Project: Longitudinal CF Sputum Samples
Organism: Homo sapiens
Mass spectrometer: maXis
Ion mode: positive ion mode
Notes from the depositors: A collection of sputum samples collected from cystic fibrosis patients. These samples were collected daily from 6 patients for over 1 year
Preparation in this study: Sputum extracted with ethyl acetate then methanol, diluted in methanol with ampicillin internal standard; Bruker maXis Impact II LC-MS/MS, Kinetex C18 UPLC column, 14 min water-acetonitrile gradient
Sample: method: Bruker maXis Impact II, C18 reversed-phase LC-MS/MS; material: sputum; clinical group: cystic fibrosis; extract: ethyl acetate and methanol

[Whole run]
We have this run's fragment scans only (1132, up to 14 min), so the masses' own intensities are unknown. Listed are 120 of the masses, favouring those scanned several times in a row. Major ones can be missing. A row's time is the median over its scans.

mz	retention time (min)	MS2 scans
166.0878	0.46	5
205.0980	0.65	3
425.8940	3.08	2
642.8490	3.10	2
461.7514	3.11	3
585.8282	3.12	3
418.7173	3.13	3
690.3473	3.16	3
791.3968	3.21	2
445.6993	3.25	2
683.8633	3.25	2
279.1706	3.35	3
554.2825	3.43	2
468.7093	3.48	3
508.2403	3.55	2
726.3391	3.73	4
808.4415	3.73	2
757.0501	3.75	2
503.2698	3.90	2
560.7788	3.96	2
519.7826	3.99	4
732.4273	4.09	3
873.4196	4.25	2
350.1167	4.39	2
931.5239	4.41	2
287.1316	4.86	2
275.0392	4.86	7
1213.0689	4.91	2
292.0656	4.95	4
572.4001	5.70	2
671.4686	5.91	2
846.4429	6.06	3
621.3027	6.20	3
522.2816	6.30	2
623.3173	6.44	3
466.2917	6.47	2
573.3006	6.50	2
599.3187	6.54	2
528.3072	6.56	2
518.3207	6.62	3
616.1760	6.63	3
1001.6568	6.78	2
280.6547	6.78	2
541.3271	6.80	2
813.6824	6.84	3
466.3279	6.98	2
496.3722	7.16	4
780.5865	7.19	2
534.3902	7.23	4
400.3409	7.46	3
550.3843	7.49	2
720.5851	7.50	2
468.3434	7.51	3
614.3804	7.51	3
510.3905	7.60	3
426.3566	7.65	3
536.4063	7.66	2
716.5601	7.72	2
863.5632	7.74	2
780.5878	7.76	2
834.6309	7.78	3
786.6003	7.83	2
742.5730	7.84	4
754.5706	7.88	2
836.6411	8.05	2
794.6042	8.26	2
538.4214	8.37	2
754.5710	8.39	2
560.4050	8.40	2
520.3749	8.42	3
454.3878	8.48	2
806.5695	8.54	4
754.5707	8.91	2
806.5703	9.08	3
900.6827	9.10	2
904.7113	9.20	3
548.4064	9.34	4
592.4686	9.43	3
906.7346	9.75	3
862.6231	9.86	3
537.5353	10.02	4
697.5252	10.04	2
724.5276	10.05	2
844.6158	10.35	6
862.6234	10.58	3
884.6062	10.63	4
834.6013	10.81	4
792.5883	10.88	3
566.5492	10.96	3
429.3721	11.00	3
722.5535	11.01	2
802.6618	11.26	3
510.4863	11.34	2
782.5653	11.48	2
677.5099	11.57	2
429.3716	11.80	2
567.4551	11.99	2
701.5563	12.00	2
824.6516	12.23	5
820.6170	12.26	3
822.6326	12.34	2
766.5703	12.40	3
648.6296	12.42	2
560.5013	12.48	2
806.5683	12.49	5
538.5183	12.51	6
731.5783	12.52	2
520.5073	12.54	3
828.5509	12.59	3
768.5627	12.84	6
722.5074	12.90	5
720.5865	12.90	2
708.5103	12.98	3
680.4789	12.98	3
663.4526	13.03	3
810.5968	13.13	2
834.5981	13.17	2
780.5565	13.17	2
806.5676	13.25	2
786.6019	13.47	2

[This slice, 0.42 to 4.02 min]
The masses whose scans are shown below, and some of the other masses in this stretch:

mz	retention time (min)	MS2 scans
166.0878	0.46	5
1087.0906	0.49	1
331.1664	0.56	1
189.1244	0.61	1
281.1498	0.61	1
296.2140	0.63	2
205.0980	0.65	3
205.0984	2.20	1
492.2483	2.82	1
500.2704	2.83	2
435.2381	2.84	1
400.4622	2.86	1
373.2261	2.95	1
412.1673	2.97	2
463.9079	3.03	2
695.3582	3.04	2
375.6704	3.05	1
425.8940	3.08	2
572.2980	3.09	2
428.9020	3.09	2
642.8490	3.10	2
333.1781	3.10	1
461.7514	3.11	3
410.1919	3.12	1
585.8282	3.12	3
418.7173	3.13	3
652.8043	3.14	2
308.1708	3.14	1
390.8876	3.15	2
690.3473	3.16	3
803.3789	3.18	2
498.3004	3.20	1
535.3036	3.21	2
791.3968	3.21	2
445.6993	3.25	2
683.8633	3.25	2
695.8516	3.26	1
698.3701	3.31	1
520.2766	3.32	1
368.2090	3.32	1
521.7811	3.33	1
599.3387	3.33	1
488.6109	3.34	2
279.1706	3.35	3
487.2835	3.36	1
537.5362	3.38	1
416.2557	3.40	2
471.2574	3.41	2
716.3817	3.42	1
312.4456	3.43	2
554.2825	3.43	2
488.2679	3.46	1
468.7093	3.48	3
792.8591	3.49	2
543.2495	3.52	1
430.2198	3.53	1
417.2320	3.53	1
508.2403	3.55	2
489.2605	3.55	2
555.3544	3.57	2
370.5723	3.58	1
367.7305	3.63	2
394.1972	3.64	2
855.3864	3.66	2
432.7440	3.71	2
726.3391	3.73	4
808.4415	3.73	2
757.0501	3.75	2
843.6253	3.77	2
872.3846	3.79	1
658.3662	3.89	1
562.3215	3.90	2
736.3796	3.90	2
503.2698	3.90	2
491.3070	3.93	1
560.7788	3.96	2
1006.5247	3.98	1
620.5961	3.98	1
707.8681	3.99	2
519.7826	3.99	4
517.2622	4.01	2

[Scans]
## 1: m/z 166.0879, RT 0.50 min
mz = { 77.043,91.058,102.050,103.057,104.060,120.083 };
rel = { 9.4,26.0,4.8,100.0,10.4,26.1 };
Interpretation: Ion formula probably C9H12NO2+. Much of the strong signal is not assigned to this ion.

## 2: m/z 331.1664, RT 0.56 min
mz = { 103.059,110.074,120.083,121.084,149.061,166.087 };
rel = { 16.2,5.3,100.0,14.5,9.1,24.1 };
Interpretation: Ion formula probably C18H23N2O4+. This ion alone may not settle the call. Much of the strong signal is not assigned to this ion.

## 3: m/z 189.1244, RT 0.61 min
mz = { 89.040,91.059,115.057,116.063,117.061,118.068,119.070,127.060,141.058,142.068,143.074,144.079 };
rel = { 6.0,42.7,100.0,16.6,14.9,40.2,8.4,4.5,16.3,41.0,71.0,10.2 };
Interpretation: Ion formula probably C8H17N2O3+. Much of the strong signal is not assigned to this ion.

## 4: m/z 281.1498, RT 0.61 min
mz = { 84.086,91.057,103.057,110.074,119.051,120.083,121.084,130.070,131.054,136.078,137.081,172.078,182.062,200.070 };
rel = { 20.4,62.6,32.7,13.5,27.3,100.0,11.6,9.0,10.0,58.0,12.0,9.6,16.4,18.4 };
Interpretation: The ion is C14H21N2O4+. This scan alone may not settle the call. Much of the strong signal is not assigned to this ion.

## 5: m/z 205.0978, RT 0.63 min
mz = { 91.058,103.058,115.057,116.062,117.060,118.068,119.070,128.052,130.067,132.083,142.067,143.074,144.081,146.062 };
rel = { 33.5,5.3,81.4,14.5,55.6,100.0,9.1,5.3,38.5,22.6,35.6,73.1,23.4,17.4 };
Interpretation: Ion formula probably C11H13N2O2+. This scan alone may not settle the call. Much of the strong signal is not assigned to this ion.

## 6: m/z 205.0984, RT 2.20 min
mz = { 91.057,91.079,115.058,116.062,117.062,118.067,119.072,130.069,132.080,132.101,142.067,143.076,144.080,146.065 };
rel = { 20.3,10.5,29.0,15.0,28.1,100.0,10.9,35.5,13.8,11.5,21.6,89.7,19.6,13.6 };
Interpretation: Low-mass fragments fit 132.080 C9H10N+.

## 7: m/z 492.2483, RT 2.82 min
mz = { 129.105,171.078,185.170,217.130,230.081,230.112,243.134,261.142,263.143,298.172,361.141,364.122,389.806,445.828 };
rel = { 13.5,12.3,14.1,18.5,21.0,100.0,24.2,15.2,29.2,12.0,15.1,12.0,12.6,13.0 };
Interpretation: Ion formula probably C28H34N3O5+. Estimated probability 0.55.
Peak assignments:
- 171.078 C10H9N3+•
- 230.081 C13H12NO3+
- 230.112 C9H16N3O4+
- 243.134 C11H19N2O4+
- 263.143 C19H19O+
- 298.172 C23H22+•

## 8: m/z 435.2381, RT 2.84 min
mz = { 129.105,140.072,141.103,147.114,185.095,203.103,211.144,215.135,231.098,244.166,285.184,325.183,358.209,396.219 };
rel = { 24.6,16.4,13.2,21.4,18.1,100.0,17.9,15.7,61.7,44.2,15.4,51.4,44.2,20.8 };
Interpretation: Likely magnesium adduct ion: MgC15H38N3O8Na+. Estimated probability 0.59.

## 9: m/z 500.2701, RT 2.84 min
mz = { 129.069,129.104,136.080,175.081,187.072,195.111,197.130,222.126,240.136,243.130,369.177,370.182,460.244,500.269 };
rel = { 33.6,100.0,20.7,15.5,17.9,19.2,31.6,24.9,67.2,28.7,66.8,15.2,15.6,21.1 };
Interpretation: Low-mass fragments fit 129.069 C10H9+.

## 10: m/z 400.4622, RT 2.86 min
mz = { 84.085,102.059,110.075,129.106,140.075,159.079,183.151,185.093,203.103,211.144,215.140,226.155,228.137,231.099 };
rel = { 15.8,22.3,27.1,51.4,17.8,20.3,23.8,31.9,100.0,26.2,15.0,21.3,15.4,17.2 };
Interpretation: Unassigned.

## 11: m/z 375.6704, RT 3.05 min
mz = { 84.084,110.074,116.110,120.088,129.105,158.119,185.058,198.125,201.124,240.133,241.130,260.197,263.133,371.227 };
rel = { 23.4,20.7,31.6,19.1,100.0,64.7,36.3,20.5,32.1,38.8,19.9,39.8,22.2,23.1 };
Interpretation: Unassigned.

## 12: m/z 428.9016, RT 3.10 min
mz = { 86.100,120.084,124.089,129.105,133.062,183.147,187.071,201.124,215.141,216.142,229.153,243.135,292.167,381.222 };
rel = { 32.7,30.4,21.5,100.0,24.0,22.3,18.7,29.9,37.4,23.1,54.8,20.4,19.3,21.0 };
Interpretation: No annotation.

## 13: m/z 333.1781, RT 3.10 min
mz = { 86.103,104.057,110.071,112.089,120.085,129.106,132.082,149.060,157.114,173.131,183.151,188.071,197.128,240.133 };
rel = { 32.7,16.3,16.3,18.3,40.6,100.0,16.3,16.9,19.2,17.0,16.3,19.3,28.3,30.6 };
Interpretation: Ion formula probably C16H26N2NaO4+. This scan alone may not settle the call. Much of the strong signal is not assigned to this ion.

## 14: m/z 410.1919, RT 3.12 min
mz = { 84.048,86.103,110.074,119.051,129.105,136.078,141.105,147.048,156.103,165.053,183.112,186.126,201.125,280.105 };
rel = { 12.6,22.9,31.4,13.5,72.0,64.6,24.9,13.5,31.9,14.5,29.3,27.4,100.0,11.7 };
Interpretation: Ion formula probably C19H28N3O7+.

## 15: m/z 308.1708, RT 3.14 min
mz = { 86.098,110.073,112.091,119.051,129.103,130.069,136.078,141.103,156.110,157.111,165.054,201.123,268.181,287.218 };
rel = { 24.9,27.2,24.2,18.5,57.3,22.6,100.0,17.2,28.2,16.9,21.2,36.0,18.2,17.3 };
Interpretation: Ion formula probably C14H22N5O3+. The call may need more than this one scan. Much of the strong signal is not assigned to this ion.

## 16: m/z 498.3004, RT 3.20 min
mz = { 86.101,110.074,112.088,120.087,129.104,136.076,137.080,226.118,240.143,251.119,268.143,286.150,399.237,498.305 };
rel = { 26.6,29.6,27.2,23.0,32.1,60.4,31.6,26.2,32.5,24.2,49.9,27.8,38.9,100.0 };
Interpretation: Ion formula probably C22H40N7O6+. This scan alone may not settle the call. Estimated probability 0.69.
Structure candidates for C22H39N7O6 [M+H]+, most likely first:
- CC(C)CC(NC(=O)C(CCCNC(=N)N)NC(=O)C1CCC(=O)N1)C(=O)NC(C(=O)O)C(C)C (in silico) 0.08
- CCC(C)C(NC(=O)C(CCCNC(=N)N)NC(=O)C1CCC(=O)N1)C(=O)NC(C(=O)O)C(C)C (in silico) 0.03
- not listed 0.89
Peak assignments:
- 112.088 C5H10N3+
- 136.076 C8H10NO+
- 137.080 C5H13O4+
- 226.118 C10H16N3O3+
- 240.143 C9H22NO6+
- 251.119 C16H15N2O+
- 268.143 C16H18N3O+
- 286.150 C11H20N5O4+
- 498.305 C22H40N7O6+ (precursor)

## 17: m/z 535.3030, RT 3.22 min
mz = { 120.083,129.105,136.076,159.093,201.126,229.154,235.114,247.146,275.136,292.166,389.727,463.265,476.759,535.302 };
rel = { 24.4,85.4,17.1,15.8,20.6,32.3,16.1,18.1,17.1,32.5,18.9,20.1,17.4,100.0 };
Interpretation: Not annotated.

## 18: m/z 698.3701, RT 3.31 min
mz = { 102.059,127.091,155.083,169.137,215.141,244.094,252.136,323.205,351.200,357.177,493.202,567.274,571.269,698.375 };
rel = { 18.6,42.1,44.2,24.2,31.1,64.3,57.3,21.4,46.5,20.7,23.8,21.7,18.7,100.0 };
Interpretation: Ion formula probably C31H52N7O11+. This scan alone may not settle the call. Estimated probability 0.74.
Peak assignments:
- 493.202 C21H29N6O8+
- 567.274 C25H39N6O9+
- 571.269 C24H39N6O10+
- 698.375 C31H52N7O11+ (precursor)

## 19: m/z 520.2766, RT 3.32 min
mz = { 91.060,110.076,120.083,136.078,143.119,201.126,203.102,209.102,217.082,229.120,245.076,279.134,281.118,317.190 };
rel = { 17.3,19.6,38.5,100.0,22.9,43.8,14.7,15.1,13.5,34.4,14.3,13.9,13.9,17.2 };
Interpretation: Ion formula probably C25H38N5O7+. This scan alone may not settle the call. Estimated probability 0.68.
Peak assignments:
- 203.102 C8H15N2O4+
- 217.082 C8H13N2O5+
- 229.120 C13H15N3O+•
- 245.076 C9H13N2O6+
- 279.134 C14H19N2O4+
- 281.118 C18H17O3+

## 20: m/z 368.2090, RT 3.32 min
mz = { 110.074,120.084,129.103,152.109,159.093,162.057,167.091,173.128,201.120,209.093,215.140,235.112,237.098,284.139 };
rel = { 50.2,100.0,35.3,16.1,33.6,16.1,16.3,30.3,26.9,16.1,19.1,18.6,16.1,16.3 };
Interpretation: Low-mass fragments fit 129.103 C6H13N2O+.

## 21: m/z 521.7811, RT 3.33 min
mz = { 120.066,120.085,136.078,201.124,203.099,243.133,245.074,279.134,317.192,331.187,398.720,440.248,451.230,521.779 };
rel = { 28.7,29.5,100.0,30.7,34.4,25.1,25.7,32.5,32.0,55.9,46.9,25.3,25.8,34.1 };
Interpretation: Low-mass fragments fit 120.066 C4H10NO3+.

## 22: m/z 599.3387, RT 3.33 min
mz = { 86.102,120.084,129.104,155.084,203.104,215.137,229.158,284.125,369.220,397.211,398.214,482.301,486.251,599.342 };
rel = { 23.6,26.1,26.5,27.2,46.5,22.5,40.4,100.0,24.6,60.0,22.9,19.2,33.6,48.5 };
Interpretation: Ion formula probably C27H47N6O9+. This scan alone may not settle the call. Estimated probability 0.76.
Peak assignments:
- 155.084 C12H11+
- 203.104 C9H11N6+
- 229.158 C16H21O+
- 284.125 C12H18N3O5+
- 397.211 C20H31NO7+•
- 599.342 C27H47N6O9+ (precursor)

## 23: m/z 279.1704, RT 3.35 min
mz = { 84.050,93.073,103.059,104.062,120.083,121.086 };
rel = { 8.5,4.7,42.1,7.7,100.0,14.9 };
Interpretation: The ion is C15H23N2O3+. This scan alone may not settle the call. Much of the strong signal is not assigned to this ion.

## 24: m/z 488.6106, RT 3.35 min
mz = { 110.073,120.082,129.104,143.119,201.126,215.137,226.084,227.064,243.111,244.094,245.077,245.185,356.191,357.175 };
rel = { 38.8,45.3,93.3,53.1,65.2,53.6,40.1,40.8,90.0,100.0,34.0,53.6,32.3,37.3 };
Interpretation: Low-mass fragments fit 143.119 C7H15N2O+.

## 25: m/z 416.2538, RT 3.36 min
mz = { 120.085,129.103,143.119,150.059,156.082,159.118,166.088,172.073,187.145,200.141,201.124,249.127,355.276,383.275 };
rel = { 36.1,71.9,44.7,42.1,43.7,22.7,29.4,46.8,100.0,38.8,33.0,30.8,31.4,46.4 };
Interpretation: Low-mass fragments fit 159.118 C12H15+, 129.103 C6H13N2O+.

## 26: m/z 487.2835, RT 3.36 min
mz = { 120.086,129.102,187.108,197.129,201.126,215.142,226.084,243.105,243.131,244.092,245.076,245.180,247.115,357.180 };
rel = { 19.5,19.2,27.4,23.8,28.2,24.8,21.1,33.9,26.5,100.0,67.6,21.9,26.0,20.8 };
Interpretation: Unassigned.

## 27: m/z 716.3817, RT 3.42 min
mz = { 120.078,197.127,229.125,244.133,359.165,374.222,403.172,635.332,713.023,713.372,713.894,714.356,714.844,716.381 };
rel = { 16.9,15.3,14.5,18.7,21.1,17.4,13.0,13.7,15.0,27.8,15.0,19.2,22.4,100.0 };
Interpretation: Ion C31H54N7O12+, likely [M+H]+ of C31H53N7O12; structure open. This scan alone may not settle the call. Estimated probability 0.75.
Peak assignments:
- 197.127 C8H15N5O+•
- 244.133 C15H18NO2+
- 403.172 C17H27N2O9+
- 716.381 C31H54N7O12+ (precursor)

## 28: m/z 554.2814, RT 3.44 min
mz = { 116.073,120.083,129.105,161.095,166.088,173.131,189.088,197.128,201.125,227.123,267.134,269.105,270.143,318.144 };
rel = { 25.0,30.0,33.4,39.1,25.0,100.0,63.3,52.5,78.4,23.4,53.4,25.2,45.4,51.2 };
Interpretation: Ion C25H40N5O9+, likely [M+H]+ of C25H39N5O9; structure open. This scan alone may not settle the call. Estimated probability 0.75.
Peak assignments:
- 161.095 C9H11N3+•
- 189.088 C10H11N3O+•
- 197.128 C10H17N2O2+
- 201.125 C12H15N3+•
- 227.123 C7H19N2O6+
- 267.134 C13H19N2O4+
- 269.105 C19H13N2+
- 318.144 C16H20N3O4+

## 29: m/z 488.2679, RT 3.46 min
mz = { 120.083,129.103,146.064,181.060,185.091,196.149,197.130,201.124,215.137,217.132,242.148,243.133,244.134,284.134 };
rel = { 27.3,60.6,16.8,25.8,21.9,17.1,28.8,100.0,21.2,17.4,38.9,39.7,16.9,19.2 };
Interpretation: Ion C21H38N5O8+, likely [M+H]+ of C21H37N5O8; structure open. This scan alone may not settle the call. Estimated probability 0.76.
Peak assignments:
- 129.103 C6H13N2O+
- 181.060 C8H9N2O3+
- 185.091 C8H13N2O3+
- 201.124 C9H17N2O3+
- 243.133 C11H19N2O4+

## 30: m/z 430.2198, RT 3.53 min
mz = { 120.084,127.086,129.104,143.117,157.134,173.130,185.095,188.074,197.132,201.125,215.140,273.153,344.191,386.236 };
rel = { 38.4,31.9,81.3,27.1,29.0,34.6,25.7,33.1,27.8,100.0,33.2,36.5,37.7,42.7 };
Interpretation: No annotation.

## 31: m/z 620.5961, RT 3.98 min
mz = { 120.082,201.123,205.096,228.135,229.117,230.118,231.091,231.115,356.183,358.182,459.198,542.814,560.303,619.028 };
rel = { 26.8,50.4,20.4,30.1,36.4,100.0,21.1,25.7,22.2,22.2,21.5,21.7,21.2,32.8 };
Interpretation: Low-mass fragments fit 120.082 C8H10N+. Often a marker: 120.082 (phenylalanine immonium); isomers are possible.

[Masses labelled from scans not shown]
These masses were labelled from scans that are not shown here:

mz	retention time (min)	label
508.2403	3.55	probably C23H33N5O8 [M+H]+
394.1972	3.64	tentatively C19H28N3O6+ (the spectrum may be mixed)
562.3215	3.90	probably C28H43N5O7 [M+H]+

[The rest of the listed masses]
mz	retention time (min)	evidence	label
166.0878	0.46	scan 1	tentatively C9H12NO2+ (the spectrum may be mixed)
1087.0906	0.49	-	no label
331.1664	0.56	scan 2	tentatively C18H23N2O4+ (the spectrum may be mixed)
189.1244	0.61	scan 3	tentatively C8H17N2O3+ (the spectrum may be mixed)
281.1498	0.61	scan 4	probably C14H21N2O4+ (the spectrum may be mixed)
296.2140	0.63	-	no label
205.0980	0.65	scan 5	tentatively C11H13N2O2+ (the spectrum may be mixed)
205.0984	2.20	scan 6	no label
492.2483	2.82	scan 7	tentatively C28H34N3O5+
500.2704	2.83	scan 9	no label
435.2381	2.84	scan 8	probably a magnesium adduct ion
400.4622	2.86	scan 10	no label
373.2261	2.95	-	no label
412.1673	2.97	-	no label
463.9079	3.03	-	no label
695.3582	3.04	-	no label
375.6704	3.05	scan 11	no label
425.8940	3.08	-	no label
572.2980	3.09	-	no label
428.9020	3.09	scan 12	no label
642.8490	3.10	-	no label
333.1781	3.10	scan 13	tentatively C16H26N2NaO4+ (the spectrum may be mixed)
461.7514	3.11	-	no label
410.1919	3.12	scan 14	tentatively C19H28N3O7+
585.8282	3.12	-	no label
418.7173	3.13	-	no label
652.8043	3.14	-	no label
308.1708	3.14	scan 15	tentatively C14H22N5O3+ (the spectrum may be mixed)
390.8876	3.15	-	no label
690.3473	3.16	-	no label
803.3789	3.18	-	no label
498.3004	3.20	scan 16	tentatively C22H40N7O6+
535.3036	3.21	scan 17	no label
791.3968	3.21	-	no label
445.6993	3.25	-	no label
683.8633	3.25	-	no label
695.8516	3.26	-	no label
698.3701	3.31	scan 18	tentatively C31H52N7O11+
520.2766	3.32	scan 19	tentatively C25H38N5O7+
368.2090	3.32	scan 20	no label
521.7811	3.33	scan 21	no label
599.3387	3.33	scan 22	tentatively C27H47N6O9+
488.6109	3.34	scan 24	no label
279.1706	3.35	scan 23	probably C15H23N2O3+ (the spectrum may be mixed)
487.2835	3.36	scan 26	no label
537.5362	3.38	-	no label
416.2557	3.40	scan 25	no label
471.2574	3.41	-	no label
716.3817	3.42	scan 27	probably C31H53N7O12 [M+H]+
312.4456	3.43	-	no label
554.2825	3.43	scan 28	probably C25H39N5O9 [M+H]+
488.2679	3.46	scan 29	probably C21H37N5O8 [M+H]+
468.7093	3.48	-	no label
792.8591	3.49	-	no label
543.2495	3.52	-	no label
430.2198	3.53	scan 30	no label
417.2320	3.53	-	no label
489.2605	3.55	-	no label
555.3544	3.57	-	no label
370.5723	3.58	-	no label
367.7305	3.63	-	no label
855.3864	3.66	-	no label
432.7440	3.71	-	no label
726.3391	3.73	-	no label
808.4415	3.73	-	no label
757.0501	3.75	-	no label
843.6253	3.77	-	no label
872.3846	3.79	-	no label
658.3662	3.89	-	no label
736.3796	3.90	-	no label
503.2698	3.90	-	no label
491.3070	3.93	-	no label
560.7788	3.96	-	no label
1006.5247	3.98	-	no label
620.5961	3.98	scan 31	no label
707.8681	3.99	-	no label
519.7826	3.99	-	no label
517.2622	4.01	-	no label